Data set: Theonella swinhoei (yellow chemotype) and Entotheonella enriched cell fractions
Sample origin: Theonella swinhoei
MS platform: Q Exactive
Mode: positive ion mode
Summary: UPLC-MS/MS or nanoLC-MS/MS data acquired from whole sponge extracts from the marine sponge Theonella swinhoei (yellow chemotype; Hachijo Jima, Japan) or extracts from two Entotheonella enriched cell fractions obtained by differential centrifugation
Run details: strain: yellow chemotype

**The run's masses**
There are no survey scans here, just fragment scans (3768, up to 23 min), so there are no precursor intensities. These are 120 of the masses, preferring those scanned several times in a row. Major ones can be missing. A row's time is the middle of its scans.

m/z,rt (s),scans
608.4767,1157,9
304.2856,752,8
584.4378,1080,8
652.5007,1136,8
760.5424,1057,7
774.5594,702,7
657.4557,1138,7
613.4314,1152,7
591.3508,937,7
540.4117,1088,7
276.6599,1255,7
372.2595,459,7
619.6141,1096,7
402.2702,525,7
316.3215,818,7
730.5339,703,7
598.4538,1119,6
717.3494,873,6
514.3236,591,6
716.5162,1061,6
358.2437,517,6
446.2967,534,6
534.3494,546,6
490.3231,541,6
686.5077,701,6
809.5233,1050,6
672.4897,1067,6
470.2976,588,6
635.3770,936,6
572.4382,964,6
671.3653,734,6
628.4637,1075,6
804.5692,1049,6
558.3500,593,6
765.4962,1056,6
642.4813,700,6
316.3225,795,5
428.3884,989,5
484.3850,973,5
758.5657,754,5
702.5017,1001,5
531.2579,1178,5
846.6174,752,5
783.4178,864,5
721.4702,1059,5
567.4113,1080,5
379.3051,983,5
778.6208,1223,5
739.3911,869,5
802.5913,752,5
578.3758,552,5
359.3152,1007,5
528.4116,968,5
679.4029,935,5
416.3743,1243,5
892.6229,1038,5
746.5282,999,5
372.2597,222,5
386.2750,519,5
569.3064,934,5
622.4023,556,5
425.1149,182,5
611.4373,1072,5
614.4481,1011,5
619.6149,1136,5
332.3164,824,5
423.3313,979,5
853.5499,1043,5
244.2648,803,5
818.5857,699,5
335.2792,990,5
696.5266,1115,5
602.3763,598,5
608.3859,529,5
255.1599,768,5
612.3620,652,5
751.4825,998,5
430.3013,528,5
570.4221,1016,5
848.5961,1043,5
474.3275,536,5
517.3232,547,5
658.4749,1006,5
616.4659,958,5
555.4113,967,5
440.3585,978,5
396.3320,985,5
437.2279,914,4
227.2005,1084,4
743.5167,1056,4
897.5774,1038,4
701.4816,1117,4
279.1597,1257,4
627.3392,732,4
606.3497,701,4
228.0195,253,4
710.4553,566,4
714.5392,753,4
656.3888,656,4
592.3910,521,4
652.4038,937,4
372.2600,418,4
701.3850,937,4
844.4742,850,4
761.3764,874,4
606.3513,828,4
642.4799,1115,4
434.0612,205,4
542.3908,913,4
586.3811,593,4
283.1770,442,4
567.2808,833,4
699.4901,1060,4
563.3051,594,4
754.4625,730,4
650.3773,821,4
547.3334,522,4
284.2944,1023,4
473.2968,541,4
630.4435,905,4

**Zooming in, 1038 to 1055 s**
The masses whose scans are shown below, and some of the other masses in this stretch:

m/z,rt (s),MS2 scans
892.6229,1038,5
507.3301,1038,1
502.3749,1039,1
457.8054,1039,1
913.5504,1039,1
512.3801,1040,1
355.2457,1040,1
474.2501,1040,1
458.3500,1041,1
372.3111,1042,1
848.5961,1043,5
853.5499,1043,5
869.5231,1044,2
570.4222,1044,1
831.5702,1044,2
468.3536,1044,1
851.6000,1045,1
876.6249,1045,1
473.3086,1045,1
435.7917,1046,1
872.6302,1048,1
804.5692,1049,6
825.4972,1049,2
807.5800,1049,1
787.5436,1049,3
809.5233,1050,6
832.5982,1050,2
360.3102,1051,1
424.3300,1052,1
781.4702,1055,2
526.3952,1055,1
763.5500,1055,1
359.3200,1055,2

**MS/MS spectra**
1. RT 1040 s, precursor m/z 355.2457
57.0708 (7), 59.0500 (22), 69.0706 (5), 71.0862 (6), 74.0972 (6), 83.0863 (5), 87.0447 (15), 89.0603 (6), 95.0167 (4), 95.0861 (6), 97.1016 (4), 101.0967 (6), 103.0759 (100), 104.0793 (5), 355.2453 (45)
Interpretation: Low-mass fragments fit 103.0759 C5H11O2+, 101.0967 C6H13O+, 95.0861 C7H11+, 89.0603 C4H9O2+, 87.0447 C4H7O2+, 83.0863 C6H11+, 74.0972 C4H12N+, 71.0862 C5H11+, 59.0500 C3H7O+, 57.0708 C4H9+.

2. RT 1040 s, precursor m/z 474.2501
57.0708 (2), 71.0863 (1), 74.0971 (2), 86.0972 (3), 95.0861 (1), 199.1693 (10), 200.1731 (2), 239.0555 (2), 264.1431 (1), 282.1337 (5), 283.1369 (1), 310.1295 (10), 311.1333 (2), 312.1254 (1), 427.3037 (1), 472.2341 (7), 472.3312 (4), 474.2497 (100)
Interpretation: Low-mass fragments fit 95.0861 C7H11+, 86.0972 C5H12N+, 74.0971 C4H12N+, 71.0863 C5H11+, 57.0708 C4H9+. Possible markers: 86.0972 (leucine or isoleucine immonium).

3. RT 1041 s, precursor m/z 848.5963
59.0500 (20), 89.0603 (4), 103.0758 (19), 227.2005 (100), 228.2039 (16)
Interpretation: [M+NH4]+ of C41H82O16; probably CCCCCCCCCCCC(=O)OCCOCCOCCOCCOCCOCCOCCOCCOCCOCCOCCOCCOCCOCCOC or a near isomer.
Assigned peaks:
- 227.2005 C14H27O2+
- 103.0758 C5H11O2+
- 89.0603 C4H9O2+
- 59.0500 C3H7O+

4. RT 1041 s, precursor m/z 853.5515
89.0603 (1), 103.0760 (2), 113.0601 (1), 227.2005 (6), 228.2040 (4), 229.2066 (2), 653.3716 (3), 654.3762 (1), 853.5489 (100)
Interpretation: Comes out with scan 3, and together they fit one molecule, C41H82O16, as [M+NH4]+ there and [M+Na]+ here. From this scan alone: Low-mass fragments fit 113.0601 C6H9O2+, 103.0760 C5H11O2+, 89.0603 C4H9O2+. Possible markers: 89.0603 (polyethylene glycol unit).

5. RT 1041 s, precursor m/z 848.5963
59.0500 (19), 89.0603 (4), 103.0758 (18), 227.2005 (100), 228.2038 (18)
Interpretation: [M+NH4]+ of C41H82O16; probably CCCCCCCCCCCC(=O)OCCOCCOCCOCCOCCOCCOCCOCCOCCOCCOCCOCCOCCOCCOC or a near isomer.
Assigned peaks:
- 227.2005 C14H27O2+
- 103.0758 C5H11O2+
- 89.0603 C4H9O2+
- 59.0500 C3H7O+

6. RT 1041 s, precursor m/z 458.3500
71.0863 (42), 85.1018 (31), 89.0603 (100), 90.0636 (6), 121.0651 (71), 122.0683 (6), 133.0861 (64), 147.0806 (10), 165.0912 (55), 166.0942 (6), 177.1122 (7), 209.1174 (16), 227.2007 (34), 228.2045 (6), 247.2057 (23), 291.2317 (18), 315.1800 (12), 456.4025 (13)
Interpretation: Likely formula C25H44O6 ([M+NH4]+, ion C25H48NO6+). Class: Benzene and substituted derivatives.
Structure candidates for C25H44O6 [M+NH4]+, most likely first:
- 28% CCCCCCC(C)(C)c1ccc(OCCOCCOCCOCCOCCO)cc1
- 14% CCCCCCCCCc1ccc(OCCOCCOCCOCCOCCO)cc1
- 58% not listed
Assigned peaks:
- 315.1800 C16H27O6+
- 247.2057 C17H27O+
- 227.2007 C14H27O2+
- 209.1174 C12H17O3+
- 165.0912 C10H13O2+
- 147.0806 C10H11O+
- 121.0651 C8H9O+
- 85.1018 C6H13+
- 71.0863 C5H11+

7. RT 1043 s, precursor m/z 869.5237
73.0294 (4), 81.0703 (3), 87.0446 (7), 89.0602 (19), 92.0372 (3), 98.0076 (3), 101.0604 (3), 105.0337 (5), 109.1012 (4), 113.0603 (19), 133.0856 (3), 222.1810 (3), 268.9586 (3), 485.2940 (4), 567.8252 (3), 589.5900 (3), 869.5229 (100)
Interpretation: Appears at about the same time as scan 3, and the two masses fit one molecule, C41H82O16, as [M+NH4]+ there and [M+K]+ here. From this scan alone: Low-mass fragments fit 113.0603 C6H9O2+, 109.1012 C8H13+, 101.0604 C5H9O2+, 89.0602 C4H9O2+, 87.0446 C4H7O2+, 81.0703 C6H9+, 73.0294 C3H5O2+. Possible markers: 89.0602 (polyethylene glycol unit).

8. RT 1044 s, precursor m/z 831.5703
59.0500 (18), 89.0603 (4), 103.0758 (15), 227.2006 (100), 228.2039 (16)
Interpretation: Appears at about the same time as scan 3, and the two masses fit one molecule, C41H82O16, as [M+NH4]+ there and [M+H]+ here. [M+H]+ of C41H82O16; probably CCCCCCCCCCCC(=O)OCCOCCOCCOCCOCCOCCOCCOCCOCCOCCOCCOCCOCCOCCOC or a near isomer.
Assigned peaks:
- 227.2006 C14H27O2+
- 103.0758 C5H11O2+
- 89.0603 C4H9O2+
- 59.0500 C3H7O+

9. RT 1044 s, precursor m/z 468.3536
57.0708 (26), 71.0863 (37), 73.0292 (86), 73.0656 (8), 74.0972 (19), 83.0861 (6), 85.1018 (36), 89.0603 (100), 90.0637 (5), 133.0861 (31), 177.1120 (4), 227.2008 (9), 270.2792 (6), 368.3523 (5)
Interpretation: Likely formula C23H46O8 ([M+NH4]+, ion C23H50NO8+).
Structure candidates for C23H46O8 [M+NH4]+, most likely first:
- 19% CCCCCCCCCCOCCOCCOCCOCCOCCOCCOC=O (in silico)
- 81% not listed
Assigned peaks:
- 270.2792 C17H36NO+
- 227.2008 C14H27O2+
- 177.1120 C8H17O4+
- 89.0603 C4H9O2+
- 85.1018 C6H13+
- 83.0861 C6H11+
- 73.0656 C4H9O+
- 73.0292 C3H5O2+
- 71.0863 C5H11+
- 57.0708 C4H9+

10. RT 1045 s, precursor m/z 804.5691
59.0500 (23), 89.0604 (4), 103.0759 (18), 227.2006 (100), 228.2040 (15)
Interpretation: [M+NH4]+ of C39H78O15; probably CCCCCCCCCCCC(=O)OCCOCCOCCOCCOCCOCCOCCOCCOCCOCCOCCOCCOCCOC or a near isomer.
Assigned peaks:
- 227.2006 C14H27O2+
- 103.0759 C5H11O2+
- 89.0604 C4H9O2+
- 59.0500 C3H7O+

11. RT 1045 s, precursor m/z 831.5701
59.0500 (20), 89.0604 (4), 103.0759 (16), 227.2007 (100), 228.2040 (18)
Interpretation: Elutes with scan 3, and together they fit one molecule, C41H82O16, as [M+NH4]+ there and [M+H]+ here. [M+H]+ of C41H82O16; probably CCCCCCCCCCCC(=O)OCCOCCOCCOCCOCCOCCOCCOCCOCCOCCOCCOCCOCCOCCOC or a near isomer.
Assigned peaks:
- 227.2007 C14H27O2+
- 103.0759 C5H11O2+
- 89.0604 C4H9O2+
- 59.0500 C3H7O+

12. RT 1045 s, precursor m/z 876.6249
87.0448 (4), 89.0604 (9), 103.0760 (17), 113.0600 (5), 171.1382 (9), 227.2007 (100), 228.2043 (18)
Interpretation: Low-mass fragments fit 103.0760 C5H11O2+, 89.0604 C4H9O2+.

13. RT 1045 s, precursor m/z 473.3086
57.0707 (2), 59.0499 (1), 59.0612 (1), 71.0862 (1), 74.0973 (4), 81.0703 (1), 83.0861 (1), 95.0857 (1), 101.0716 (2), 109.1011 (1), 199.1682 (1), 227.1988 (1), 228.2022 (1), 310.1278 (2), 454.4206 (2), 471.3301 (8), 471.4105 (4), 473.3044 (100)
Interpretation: Elutes with scan 9, and the two masses fit one molecule, C23H46O8, as [M+NH4]+ there and [M+Na]+ here. Without that clue: Low-mass fragments fit 109.1011 C8H13+, 101.0716 C4H9N2O+, 95.0857 C7H11+, 83.0861 C6H11+, 81.0703 C6H9+, 74.0973 C4H12N+, 71.0862 C5H11+, 59.0612 C2H7N2+, 59.0499 C3H7O+, 57.0707 C4H9+.

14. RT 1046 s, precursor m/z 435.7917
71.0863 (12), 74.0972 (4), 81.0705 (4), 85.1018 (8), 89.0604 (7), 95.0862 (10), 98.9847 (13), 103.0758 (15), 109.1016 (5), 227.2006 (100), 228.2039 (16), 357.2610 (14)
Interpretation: Low-mass fragments fit 103.0758 C5H11O2+, 95.0862 C7H11+, 89.0604 C4H9O2+, 85.1018 C6H13+, 71.0863 C5H11+.

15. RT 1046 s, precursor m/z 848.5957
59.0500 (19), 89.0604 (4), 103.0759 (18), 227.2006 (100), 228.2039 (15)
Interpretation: [M+NH4]+ of C41H82O16; probably CCCCCCCCCCCC(=O)OCCOCCOCCOCCOCCOCCOCCOCCOCCOCCOCCOCCOCCOCCOC or a near isomer.
Assigned peaks:
- 227.2006 C14H27O2+
- 103.0759 C5H11O2+
- 89.0604 C4H9O2+
- 59.0500 C3H7O+

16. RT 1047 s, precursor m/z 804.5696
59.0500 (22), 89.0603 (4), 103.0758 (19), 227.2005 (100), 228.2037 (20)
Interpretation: [M+NH4]+ of C39H78O15; a weak lead is CCCCCCCCCCCC(=O)OCCOCCOCCOCCOCCOCCOCCOCCOCCOCCOCCOCCOCCOC or something close to it.
Assigned peaks:
- 227.2005 C14H27O2+
- 103.0758 C5H11O2+
- 89.0603 C4H9O2+
- 59.0500 C3H7O+

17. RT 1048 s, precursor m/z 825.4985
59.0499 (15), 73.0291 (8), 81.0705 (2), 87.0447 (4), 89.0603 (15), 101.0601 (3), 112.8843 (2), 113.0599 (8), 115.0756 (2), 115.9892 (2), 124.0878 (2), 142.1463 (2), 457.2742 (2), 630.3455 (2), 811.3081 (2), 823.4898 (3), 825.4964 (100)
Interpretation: Comes out with scan 10, and the two masses fit one molecule, C39H78O15, as [M+NH4]+ there and [M+K]+ here. That would make the ion C39H78KO15+.
Assigned peaks:
- 115.0756 C6H11O2+
- 113.0599 C6H9O2+
- 101.0601 C5H9O2+
- 89.0603 C4H9O2+
- 87.0447 C4H7O2+
- 81.0705 C6H9+
- 73.0291 C3H5O2+
- 59.0499 C3H7O+

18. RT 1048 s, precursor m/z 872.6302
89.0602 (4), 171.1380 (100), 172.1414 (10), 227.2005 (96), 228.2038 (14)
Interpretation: [M+NH4]+ of C44H86O15; probably CCCCCCCCCCCC(=O)OCCOCCOCCOCCOCCOCCOCCOCCOCCOCCOCCOCCOC(=O)CCCCCCC or a near isomer.
Assigned peaks:
- 227.2005 C14H27O2+
- 171.1380 C10H19O2+
- 89.0602 C4H9O2+

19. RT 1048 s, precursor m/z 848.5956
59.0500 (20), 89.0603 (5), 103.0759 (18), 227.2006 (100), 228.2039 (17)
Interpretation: [M+NH4]+ of C41H82O16; probably CCCCCCCCCCCC(=O)OCCOCCOCCOCCOCCOCCOCCOCCOCCOCCOCCOCCOCCOCCOC or a near isomer.
Assigned peaks:
- 227.2006 C14H27O2+
- 103.0759 C5H11O2+
- 89.0603 C4H9O2+
- 59.0500 C3H7O+

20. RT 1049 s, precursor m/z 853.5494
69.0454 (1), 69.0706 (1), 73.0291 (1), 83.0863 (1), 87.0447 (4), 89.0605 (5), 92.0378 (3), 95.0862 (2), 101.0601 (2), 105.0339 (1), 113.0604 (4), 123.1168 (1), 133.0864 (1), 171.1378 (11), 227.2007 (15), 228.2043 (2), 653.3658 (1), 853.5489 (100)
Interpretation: Comes out with scan 3, and the two masses fit one molecule, C41H82O16, as [M+NH4]+ there and [M+Na]+ here. Going by this scan only: Low-mass fragments fit 123.1168 C9H15+, 113.0604 C6H9O2+, 101.0601 C5H9O2+, 95.0862 C7H11+, 89.0605 C4H9O2+, 87.0447 C4H7O2+, 83.0863 C6H11+, 73.0291 C3H5O2+, 69.0706 C5H9+, 69.0454 C3H5N2+. Possible markers: 89.0605 (polyethylene glycol unit).

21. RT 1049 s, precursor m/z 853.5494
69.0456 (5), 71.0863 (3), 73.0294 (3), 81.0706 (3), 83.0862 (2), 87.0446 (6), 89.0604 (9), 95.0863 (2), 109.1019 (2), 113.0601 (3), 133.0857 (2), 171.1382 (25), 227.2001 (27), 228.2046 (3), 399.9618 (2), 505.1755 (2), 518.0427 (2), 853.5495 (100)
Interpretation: Comes out with scan 3, and together they fit one molecule, C41H82O16, as [M+NH4]+ there and [M+Na]+ here. From this scan alone: Low-mass fragments fit 113.0601 C6H9O2+, 109.1019 C8H13+, 95.0863 C7H11+, 89.0604 C4H9O2+, 87.0446 C4H7O2+, 83.0862 C6H11+, 81.0706 C6H9+, 73.0294 C3H5O2+, 71.0863 C5H11+, 69.0456 C3H5N2+. Possible markers: 89.0604 (polyethylene glycol unit).

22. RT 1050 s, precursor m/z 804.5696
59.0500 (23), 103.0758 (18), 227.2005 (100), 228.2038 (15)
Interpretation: [M+NH4]+ of C39H78O15; a weak lead is CCCCCCCCCCCC(=O)OCCOCCOCCOCCOCCOCCOCCOCCOCCOCCOCCOCCOCCOC or something close to it.
Assigned peaks:
- 227.2005 C14H27O2+
- 103.0758 C5H11O2+
- 59.0500 C3H7O+

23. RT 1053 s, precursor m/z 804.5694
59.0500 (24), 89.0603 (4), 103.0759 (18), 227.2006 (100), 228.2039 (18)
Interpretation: [M+NH4]+ of C39H78O15; a weak lead is CCCCCCCCCCCC(=O)OCCOCCOCCOCCOCCOCCOCCOCCOCCOCCOCCOCCOCCOC or something close to it.
Assigned peaks:
- 227.2006 C14H27O2+
- 103.0759 C5H11O2+
- 89.0603 C4H9O2+
- 59.0500 C3H7O+

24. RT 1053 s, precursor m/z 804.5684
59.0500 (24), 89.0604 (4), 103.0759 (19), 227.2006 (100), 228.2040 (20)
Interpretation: [M+NH4]+ of C39H78O15; a weak lead is CCCCCCCCCCCC(=O)OCCOCCOCCOCCOCCOCCOCCOCCOCCOCCOCCOCCOCCOC or something close to it.
Assigned peaks:
- 227.2006 C14H27O2+
- 103.0759 C5H11O2+
- 89.0604 C4H9O2+
- 59.0500 C3H7O+

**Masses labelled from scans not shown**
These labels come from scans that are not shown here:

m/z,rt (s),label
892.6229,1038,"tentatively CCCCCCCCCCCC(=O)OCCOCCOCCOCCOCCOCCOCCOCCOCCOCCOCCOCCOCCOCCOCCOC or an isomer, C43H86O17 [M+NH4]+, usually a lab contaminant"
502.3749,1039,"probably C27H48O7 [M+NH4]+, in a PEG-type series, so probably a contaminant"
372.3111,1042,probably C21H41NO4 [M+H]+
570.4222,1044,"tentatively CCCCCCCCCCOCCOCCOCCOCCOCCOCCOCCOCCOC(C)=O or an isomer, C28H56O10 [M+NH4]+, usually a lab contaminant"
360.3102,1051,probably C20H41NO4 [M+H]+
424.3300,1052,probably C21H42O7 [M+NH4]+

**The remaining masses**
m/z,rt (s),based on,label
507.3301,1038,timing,"probably [M+Na]+ of the molecule that gives 502.3749 (C27H48O7), in a PEG-type series, so probably a contaminant"
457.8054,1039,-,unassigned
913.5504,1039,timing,"probably [M+K]+ of the molecule that gives 892.6229 (C43H86O17), usually a lab contaminant"
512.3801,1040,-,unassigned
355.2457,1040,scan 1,unassigned
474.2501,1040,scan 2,unassigned
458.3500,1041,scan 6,"probably C25H44O6 [M+NH4]+, in a PEG-type series, so probably a contaminant"
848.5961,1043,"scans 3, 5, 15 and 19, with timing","probably [M+NH4]+ of the molecule that gives 831.5702 (C41H82O16), usually a lab contaminant"
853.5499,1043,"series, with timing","probably [M+Na]+ of the molecule that gives 831.5702 (C41H82O16), usually a lab contaminant"
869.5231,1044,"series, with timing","probably [M+K]+ of the molecule that gives 831.5702 (C41H82O16), usually a lab contaminant"
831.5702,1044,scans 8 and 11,"likely CCCCCCCCCCCC(=O)OCCOCCOCCOCCOCCOCCOCCOCCOCCOCCOCCOCCOCCOCCOC or an isomer, C41H82O16 [M+H]+, usually a lab contaminant"
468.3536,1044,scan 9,probably C23H46O8 [M+NH4]+
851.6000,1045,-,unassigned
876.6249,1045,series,"likely an ethoxylated polymer, in a series 44.026 Da apart in neutral mass"
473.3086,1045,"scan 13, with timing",probably [M+Na]+ of the molecule that gives 468.3536 (C23H46O8)
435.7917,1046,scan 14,unassigned
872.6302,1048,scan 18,"likely CCCCCCCCCCCC(=O)OCCOCCOCCOCCOCCOCCOCCOCCOCCOCCOCCOCCOC(=O)CCCCCCC or an isomer, C44H86O15 [M+NH4]+, usually a lab contaminant"
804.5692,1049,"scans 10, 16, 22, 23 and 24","likely CCCCCCCCCCCC(=O)OCCOCCOCCOCCOCCOCCOCCOCCOCCOCCOCCOCCOCCOC or an isomer, C39H78O15 [M+NH4]+, usually a lab contaminant"
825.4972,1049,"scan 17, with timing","probably [M+K]+ of the molecule that gives 804.5692 (C39H78O15), usually a lab contaminant"
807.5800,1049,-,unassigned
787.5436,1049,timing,"probably [M+H]+ of the molecule that gives 804.5692 (C39H78O15), usually a lab contaminant"
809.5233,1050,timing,"probably [M+Na]+ of the molecule that gives 804.5692 (C39H78O15), usually a lab contaminant"
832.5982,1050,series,"likely an ethoxylated polymer, in a series 44.026 Da apart in neutral mass"
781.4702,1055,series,"likely an ethoxylated polymer, in a series 44.026 Da apart in neutral mass"
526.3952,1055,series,"likely an ethoxylated polymer, in a series 44.026 Da apart in neutral mass"
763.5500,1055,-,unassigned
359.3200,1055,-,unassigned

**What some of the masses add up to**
- At 1038 s, 2 masses probably come from one molecule, tentatively CCCCCCCCCCCC(=O)OCCOCCOCCOCCOCCOCCOCCOCCOCCOCCOCCOCCOCCOCCOCCOC or an isomer (C43H86O17), usually a lab contaminant: 892.6229 [M+NH4]+ and 913.5504 [M+K]+.
- At 1039 s, 2 masses probably come from one molecule, C27H48O7, in a PEG-type series, so probably a contaminant: 502.3749 [M+NH4]+ and 507.3301 [M+Na]+.
- At 1044 s, 4 masses probably come from one molecule, likely CCCCCCCCCCCC(=O)OCCOCCOCCOCCOCCOCCOCCOCCOCCOCCOCCOCCOCCOCCOC or an isomer (C41H82O16), usually a lab contaminant: 831.5702 [M+H]+, 853.5499 [M+Na]+, 848.5961 [M+NH4]+ and 869.5231 [M+K]+.
- At 1044 s, 2 masses probably come from one molecule, C23H46O8: 468.3536 [M+NH4]+ and 473.3086 [M+Na]+.
- At 1049 s, 4 masses probably come from one molecule, likely CCCCCCCCCCCC(=O)OCCOCCOCCOCCOCCOCCOCCOCCOCCOCCOCCOCCOCCOC or an isomer (C39H78O15), usually a lab contaminant: 804.5692 [M+NH4]+, 787.5436 [M+H]+, 809.5233 [M+Na]+ and 825.4972 [M+K]+.